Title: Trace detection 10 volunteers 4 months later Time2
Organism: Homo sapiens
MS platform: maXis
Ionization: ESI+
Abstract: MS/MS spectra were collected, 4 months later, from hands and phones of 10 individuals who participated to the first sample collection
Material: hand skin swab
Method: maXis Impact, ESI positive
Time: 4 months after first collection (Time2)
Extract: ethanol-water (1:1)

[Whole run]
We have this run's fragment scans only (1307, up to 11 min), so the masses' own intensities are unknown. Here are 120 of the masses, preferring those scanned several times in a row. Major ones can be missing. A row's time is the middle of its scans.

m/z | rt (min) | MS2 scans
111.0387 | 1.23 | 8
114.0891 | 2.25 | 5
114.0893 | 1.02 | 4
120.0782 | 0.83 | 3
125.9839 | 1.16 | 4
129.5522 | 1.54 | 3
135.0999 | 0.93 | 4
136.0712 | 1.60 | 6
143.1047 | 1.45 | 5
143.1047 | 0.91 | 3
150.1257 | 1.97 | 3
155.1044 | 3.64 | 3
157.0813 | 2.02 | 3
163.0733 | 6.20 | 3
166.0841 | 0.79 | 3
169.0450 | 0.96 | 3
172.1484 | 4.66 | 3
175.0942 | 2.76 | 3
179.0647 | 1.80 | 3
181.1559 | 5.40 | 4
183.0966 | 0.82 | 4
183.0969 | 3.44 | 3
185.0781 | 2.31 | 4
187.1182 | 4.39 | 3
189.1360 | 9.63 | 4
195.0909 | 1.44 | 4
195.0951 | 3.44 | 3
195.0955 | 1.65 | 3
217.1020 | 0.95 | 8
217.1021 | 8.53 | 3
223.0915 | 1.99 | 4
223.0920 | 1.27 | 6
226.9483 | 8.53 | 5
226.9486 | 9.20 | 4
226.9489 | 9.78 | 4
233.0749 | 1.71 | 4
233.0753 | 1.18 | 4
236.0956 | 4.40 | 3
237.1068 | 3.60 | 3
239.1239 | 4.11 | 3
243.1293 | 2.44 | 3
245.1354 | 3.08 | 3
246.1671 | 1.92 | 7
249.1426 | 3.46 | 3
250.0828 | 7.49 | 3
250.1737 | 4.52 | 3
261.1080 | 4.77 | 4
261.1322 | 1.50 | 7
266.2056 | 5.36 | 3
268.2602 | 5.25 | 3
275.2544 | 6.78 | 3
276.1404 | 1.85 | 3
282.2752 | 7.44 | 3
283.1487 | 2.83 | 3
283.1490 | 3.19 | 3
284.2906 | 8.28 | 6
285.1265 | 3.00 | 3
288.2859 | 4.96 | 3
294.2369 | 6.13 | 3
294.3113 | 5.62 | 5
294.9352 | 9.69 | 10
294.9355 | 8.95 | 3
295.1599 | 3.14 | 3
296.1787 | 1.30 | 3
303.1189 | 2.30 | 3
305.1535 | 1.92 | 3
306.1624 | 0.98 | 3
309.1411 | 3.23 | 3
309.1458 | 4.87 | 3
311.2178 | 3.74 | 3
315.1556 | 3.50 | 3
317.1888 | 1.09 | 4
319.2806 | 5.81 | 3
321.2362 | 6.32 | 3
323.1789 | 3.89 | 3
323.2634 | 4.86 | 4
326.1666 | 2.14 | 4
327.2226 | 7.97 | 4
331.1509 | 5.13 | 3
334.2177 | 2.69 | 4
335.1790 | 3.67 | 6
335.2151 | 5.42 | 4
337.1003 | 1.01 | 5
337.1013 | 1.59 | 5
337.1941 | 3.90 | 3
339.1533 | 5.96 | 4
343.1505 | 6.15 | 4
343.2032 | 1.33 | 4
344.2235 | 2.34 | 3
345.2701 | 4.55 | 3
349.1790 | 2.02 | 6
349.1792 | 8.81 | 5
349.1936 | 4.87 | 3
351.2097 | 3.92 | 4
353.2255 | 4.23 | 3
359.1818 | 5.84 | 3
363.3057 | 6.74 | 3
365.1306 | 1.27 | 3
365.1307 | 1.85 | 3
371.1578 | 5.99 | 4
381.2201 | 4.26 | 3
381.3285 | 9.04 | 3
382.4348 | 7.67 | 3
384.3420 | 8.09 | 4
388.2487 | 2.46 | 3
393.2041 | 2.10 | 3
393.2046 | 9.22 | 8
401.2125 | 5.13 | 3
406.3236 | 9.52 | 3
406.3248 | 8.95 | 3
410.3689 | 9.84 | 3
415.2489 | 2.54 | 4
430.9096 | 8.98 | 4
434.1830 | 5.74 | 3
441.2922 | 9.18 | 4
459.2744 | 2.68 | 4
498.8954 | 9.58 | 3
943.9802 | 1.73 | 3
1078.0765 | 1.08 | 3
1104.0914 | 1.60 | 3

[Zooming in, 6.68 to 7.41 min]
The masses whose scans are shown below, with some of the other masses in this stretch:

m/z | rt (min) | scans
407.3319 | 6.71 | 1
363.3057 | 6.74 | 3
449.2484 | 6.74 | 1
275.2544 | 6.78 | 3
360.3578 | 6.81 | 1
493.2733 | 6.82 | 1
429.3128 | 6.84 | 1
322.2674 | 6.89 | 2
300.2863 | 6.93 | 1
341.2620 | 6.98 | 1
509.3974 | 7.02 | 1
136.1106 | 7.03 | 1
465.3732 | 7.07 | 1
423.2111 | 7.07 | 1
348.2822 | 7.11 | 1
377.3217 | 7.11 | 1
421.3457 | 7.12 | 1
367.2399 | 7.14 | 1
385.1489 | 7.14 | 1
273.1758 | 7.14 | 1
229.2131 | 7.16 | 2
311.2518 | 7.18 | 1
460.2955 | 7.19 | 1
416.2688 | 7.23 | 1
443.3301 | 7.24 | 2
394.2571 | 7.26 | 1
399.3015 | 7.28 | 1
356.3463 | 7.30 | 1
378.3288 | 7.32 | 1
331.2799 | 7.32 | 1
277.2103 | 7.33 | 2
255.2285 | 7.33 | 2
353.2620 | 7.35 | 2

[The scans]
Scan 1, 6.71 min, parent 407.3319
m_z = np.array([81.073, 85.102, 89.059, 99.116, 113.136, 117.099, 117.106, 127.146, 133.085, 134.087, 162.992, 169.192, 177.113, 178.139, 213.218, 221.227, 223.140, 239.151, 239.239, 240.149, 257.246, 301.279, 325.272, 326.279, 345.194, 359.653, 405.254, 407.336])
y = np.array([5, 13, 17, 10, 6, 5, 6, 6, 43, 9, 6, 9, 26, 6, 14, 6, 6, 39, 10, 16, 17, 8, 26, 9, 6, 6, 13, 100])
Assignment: Tentatively Laureth-5, CCCCCCCCCCCCOCCOCCOCCOCCOCCO or a related isomer (C22H46O6, [M+H]+). A better scan would help confirm this.
Peaks:
  85.102 C6H13+
  99.116 C7H15+
  127.146 C9H19+
  221.227 C16H29+
  239.151 C10H23O6+
  257.246 C16H33O2+
  325.272 C20H37O3+
  407.336 C22H47O6+ (precursor)
Structure candidates for C22H46O6 [M+H]+, most likely first:
  Laureth-5, CCCCCCCCCCCCOCCOCCOCCOCCOCCO: 34%
  CCCC(C)CCCCCCCOCCOCCOCCOCCOCCO: 4%
  CCCCCCCC(C)CCCOCCOCCOCCOCCOCCO: 3%
  CC(C)CCCCCCCCCOCCOCCOCCOCCOCCO: 3%
  none of these: 56%

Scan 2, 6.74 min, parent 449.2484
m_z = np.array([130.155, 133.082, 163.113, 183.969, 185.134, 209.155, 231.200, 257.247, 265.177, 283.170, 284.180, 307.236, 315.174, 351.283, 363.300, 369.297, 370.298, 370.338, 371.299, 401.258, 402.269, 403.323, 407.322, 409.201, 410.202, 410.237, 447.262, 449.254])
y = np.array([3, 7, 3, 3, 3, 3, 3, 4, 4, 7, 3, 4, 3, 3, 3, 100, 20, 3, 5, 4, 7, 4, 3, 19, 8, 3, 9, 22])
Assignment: Likely 2-[2-(2-tetradecoxyethoxy)ethoxy]ethyl hydrogen sulfate, CCCCCCCCCCCCCCOCCOCCOCCOS(=O)(=O)O or a close isomer (C20H42O7S, [M+Na]+). Likely class: Organic sulfuric acids and derivatives. A better scan would help confirm this.
Peaks:
  257.247 C16H33O2+
  369.297 C20H42NaO4+ loss of SO3
  449.254 C20H42NaO7S+ (precursor)

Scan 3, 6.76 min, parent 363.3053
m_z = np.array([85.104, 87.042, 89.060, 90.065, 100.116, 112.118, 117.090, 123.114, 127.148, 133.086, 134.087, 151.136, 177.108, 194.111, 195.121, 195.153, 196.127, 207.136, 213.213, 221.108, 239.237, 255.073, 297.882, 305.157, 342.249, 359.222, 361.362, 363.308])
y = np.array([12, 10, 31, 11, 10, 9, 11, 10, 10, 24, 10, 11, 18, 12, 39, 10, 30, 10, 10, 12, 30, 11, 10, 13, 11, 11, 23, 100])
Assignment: Ion formula probably C20H43O5+. A better scan would help confirm this. Much of the strong signal is not assigned to this ion.

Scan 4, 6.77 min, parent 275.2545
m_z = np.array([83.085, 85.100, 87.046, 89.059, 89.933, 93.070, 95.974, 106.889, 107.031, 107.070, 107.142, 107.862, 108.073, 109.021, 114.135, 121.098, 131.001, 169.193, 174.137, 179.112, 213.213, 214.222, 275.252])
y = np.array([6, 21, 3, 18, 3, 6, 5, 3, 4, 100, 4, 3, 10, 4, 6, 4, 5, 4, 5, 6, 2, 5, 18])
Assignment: Tentatively 2-(2-dodecoxyethoxy)ethanol, CCCCCCCCCCCCOCCOCCO or a related isomer (C16H34O3, [M+H]+). A better scan would help confirm this.
Peaks:
  83.085 C6H11+
  85.100 C6H13+
  93.070 C7H9+
  107.070 C4H11O3+
  169.193 C12H25+

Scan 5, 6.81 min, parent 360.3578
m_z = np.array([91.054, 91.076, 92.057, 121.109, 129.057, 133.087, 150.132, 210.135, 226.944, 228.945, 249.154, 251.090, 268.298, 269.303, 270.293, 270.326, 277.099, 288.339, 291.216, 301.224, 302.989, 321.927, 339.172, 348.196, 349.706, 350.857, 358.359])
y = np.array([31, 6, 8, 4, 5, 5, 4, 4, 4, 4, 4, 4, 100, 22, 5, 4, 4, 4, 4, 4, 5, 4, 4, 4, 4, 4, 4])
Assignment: Tentatively Cetalkonium, CCCCCCCCCCCCCCCC[N+](C)(C)Cc1ccccc1 or a related isomer (C25H46N, [M]+). A better scan would help confirm this.
Peaks:
  91.054 C7H7+
  268.298 C18H38N+ loss of C7H8

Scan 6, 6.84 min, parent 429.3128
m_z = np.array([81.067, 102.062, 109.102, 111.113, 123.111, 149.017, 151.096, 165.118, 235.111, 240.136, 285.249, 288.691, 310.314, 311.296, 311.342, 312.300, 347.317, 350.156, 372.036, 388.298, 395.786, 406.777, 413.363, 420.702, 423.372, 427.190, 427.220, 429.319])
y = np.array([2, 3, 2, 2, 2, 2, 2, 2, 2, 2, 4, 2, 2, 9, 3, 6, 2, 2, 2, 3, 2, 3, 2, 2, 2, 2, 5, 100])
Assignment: Ion formula probably C22H46NaO6+. Another ion of the same compound would help confirm this.

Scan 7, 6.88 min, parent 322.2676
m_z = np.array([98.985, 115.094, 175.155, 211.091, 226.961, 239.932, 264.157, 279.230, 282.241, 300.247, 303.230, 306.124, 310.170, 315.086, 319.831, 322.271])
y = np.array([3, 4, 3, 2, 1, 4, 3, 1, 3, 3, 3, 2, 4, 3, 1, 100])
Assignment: Ion formula probably C18H37NNaO2+. Another ion of the same compound would help confirm this.

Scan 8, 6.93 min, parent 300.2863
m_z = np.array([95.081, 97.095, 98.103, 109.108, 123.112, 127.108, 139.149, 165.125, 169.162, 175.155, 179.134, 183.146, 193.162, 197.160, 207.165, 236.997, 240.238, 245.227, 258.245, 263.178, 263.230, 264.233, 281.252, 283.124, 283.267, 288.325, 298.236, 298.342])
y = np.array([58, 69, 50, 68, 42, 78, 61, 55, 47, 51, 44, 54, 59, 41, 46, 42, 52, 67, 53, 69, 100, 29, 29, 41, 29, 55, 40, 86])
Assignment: Ion formula probably C18H38NO2+. A better scan would help confirm this. Much of the strong signal is not assigned to this ion.

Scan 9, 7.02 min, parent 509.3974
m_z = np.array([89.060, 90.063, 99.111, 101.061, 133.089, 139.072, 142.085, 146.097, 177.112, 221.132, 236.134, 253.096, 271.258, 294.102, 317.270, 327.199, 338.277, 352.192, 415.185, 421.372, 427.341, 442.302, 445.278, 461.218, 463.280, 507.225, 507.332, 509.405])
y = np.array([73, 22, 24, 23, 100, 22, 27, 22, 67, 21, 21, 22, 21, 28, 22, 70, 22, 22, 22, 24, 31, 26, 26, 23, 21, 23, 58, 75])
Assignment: Ion formula probably C27H57O8+. A better scan would help confirm this. Much of the strong signal is not assigned to this ion.

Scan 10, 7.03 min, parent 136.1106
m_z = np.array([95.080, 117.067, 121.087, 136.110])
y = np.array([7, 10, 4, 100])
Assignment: Ion formula probably C9H14N+. A better scan would help confirm this.

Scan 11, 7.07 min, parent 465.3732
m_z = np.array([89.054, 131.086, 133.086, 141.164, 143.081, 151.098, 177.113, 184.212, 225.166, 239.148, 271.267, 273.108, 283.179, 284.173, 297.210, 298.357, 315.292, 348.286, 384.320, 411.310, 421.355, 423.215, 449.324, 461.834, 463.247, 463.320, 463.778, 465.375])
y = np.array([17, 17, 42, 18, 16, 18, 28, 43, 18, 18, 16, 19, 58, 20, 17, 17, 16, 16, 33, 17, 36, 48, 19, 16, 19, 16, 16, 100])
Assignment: Ion formula probably C25H53O7+. A better scan would help confirm this. Much of the strong signal is not assigned to this ion.

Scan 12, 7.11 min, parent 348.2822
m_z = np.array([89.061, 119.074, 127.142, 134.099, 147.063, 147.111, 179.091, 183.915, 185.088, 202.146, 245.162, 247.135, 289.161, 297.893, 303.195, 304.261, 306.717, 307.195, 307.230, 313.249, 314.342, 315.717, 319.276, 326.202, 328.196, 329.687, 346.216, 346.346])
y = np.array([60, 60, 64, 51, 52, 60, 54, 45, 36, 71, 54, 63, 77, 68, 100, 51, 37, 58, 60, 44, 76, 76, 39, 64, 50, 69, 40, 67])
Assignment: Ion formula probably C20H39NNaO2+. Another ion of the same compound would help confirm this.

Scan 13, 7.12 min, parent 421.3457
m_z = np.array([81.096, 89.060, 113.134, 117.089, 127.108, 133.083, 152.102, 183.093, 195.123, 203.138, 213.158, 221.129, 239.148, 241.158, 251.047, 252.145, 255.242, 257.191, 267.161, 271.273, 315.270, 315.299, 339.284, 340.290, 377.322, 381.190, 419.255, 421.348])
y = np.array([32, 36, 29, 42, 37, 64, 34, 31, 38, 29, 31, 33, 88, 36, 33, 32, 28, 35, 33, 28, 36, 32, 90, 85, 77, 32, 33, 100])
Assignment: Ion formula probably C23H49O6+. A better scan would help confirm this. Much of the strong signal is not assigned to this ion.

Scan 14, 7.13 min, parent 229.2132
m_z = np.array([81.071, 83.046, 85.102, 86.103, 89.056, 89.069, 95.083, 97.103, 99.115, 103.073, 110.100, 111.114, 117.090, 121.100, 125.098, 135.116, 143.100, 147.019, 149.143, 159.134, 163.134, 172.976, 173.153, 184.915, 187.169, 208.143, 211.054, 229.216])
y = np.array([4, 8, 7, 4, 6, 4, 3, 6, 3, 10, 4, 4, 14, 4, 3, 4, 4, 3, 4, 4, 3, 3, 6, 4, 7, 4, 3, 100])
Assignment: Ion formula probably C14H29O2+. A better scan would help confirm this.

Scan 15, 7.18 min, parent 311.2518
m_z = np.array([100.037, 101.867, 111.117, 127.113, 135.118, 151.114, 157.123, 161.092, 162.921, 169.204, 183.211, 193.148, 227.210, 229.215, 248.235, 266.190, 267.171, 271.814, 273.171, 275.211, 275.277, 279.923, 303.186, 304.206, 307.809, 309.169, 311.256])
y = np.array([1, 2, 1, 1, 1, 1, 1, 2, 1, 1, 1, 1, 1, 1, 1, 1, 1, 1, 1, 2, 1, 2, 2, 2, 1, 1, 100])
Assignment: Ion formula probably C17H36NaO3+. Another ion of the same compound would help confirm this.

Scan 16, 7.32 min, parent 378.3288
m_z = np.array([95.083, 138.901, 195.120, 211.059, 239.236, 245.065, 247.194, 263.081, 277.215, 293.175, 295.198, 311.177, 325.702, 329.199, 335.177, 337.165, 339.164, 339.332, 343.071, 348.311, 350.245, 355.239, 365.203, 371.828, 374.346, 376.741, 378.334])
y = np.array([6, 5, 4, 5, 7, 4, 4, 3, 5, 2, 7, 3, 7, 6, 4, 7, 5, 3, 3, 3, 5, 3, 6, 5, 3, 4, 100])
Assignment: Ion formula probably C22H45NNaO2+. Another ion of the same compound would help confirm this.

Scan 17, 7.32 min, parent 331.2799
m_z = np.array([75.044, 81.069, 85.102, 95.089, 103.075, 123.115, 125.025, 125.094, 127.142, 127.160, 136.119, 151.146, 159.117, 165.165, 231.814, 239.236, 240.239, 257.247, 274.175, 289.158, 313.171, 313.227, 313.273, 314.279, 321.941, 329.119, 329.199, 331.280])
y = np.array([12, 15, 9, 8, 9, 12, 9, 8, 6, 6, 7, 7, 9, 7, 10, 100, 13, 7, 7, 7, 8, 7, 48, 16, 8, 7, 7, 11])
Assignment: Ion formula probably C19H39O4+. A better scan would help confirm this.
Peaks:
  75.044 C3H7O2+
  81.069 C6H9+
  85.102 C6H13+
  103.075 C5H11O2+
  125.094 C8H13O+
  159.117 C12H15+
  165.165 C12H21+
  239.236 C16H31O+ loss of C3H8O3
  257.247 C16H33O2+ loss of C3H6O2
  313.273 C19H37O3+ loss of H2O

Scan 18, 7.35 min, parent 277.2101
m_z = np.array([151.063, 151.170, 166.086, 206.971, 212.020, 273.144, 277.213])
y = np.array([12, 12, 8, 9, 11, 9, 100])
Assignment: Composition C16H30NaO2+; not identified further. Another ion of the same compound would help confirm this.

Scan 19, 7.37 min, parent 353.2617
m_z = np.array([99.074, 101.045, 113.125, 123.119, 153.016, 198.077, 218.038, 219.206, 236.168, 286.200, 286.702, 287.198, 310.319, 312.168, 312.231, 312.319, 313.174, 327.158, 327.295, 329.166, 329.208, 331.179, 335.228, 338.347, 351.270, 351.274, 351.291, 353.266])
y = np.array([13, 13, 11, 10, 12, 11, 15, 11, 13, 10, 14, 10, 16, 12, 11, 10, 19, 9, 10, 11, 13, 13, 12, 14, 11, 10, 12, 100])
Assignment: Ion formula probably C19H38NaO4+. Another ion of the same compound would help confirm this. Much of the strong signal is not assigned to this ion.

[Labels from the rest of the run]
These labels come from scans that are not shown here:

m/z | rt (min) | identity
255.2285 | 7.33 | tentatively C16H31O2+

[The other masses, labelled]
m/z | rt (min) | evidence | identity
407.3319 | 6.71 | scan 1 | tentatively Laureth-5 or an isomer, C22H46O6 [M+H]+, usually a lab contaminant
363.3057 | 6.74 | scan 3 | tentatively C20H43O5+ (the spectrum may be mixed)
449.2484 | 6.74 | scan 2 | likely 2-[2-(2-tetradecoxyethoxy)ethoxy]ethyl hydrogen sulfate or an isomer, C20H42O7S [M+Na]+, usually a lab contaminant
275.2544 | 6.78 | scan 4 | tentatively 2-(2-dodecoxyethoxy)ethanol or an isomer, C16H34O3 [M+H]+, usually a lab contaminant
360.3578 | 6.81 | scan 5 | tentatively Cetalkonium or an isomer, C25H46N [M]+, usually a lab contaminant
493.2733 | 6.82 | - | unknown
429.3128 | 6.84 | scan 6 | tentatively C22H46NaO6+
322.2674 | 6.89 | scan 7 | tentatively C18H37NNaO2+
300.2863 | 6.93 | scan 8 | tentatively C18H38NO2+ (the spectrum may be mixed)
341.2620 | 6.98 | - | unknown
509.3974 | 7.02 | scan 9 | tentatively C27H57O8+ (the spectrum may be mixed)
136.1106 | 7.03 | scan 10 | tentatively C9H14N+
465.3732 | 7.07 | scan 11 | tentatively C25H53O7+ (the spectrum may be mixed)
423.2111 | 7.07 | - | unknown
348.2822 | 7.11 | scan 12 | tentatively C20H39NNaO2+
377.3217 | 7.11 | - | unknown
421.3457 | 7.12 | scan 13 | tentatively C23H49O6+ (the spectrum may be mixed)
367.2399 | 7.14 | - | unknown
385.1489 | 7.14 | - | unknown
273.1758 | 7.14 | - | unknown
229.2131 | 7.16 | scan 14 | tentatively C14H29O2+
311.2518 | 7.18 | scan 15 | tentatively C17H36NaO3+
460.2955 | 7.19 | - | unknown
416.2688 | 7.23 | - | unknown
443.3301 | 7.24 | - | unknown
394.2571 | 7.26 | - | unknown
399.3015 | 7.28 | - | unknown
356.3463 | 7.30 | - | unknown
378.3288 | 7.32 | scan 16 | tentatively C22H45NNaO2+
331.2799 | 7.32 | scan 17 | tentatively C19H39O4+
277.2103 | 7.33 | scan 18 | probably C16H30NaO2+
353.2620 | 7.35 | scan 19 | tentatively C19H38NaO4+ (the spectrum may be mixed)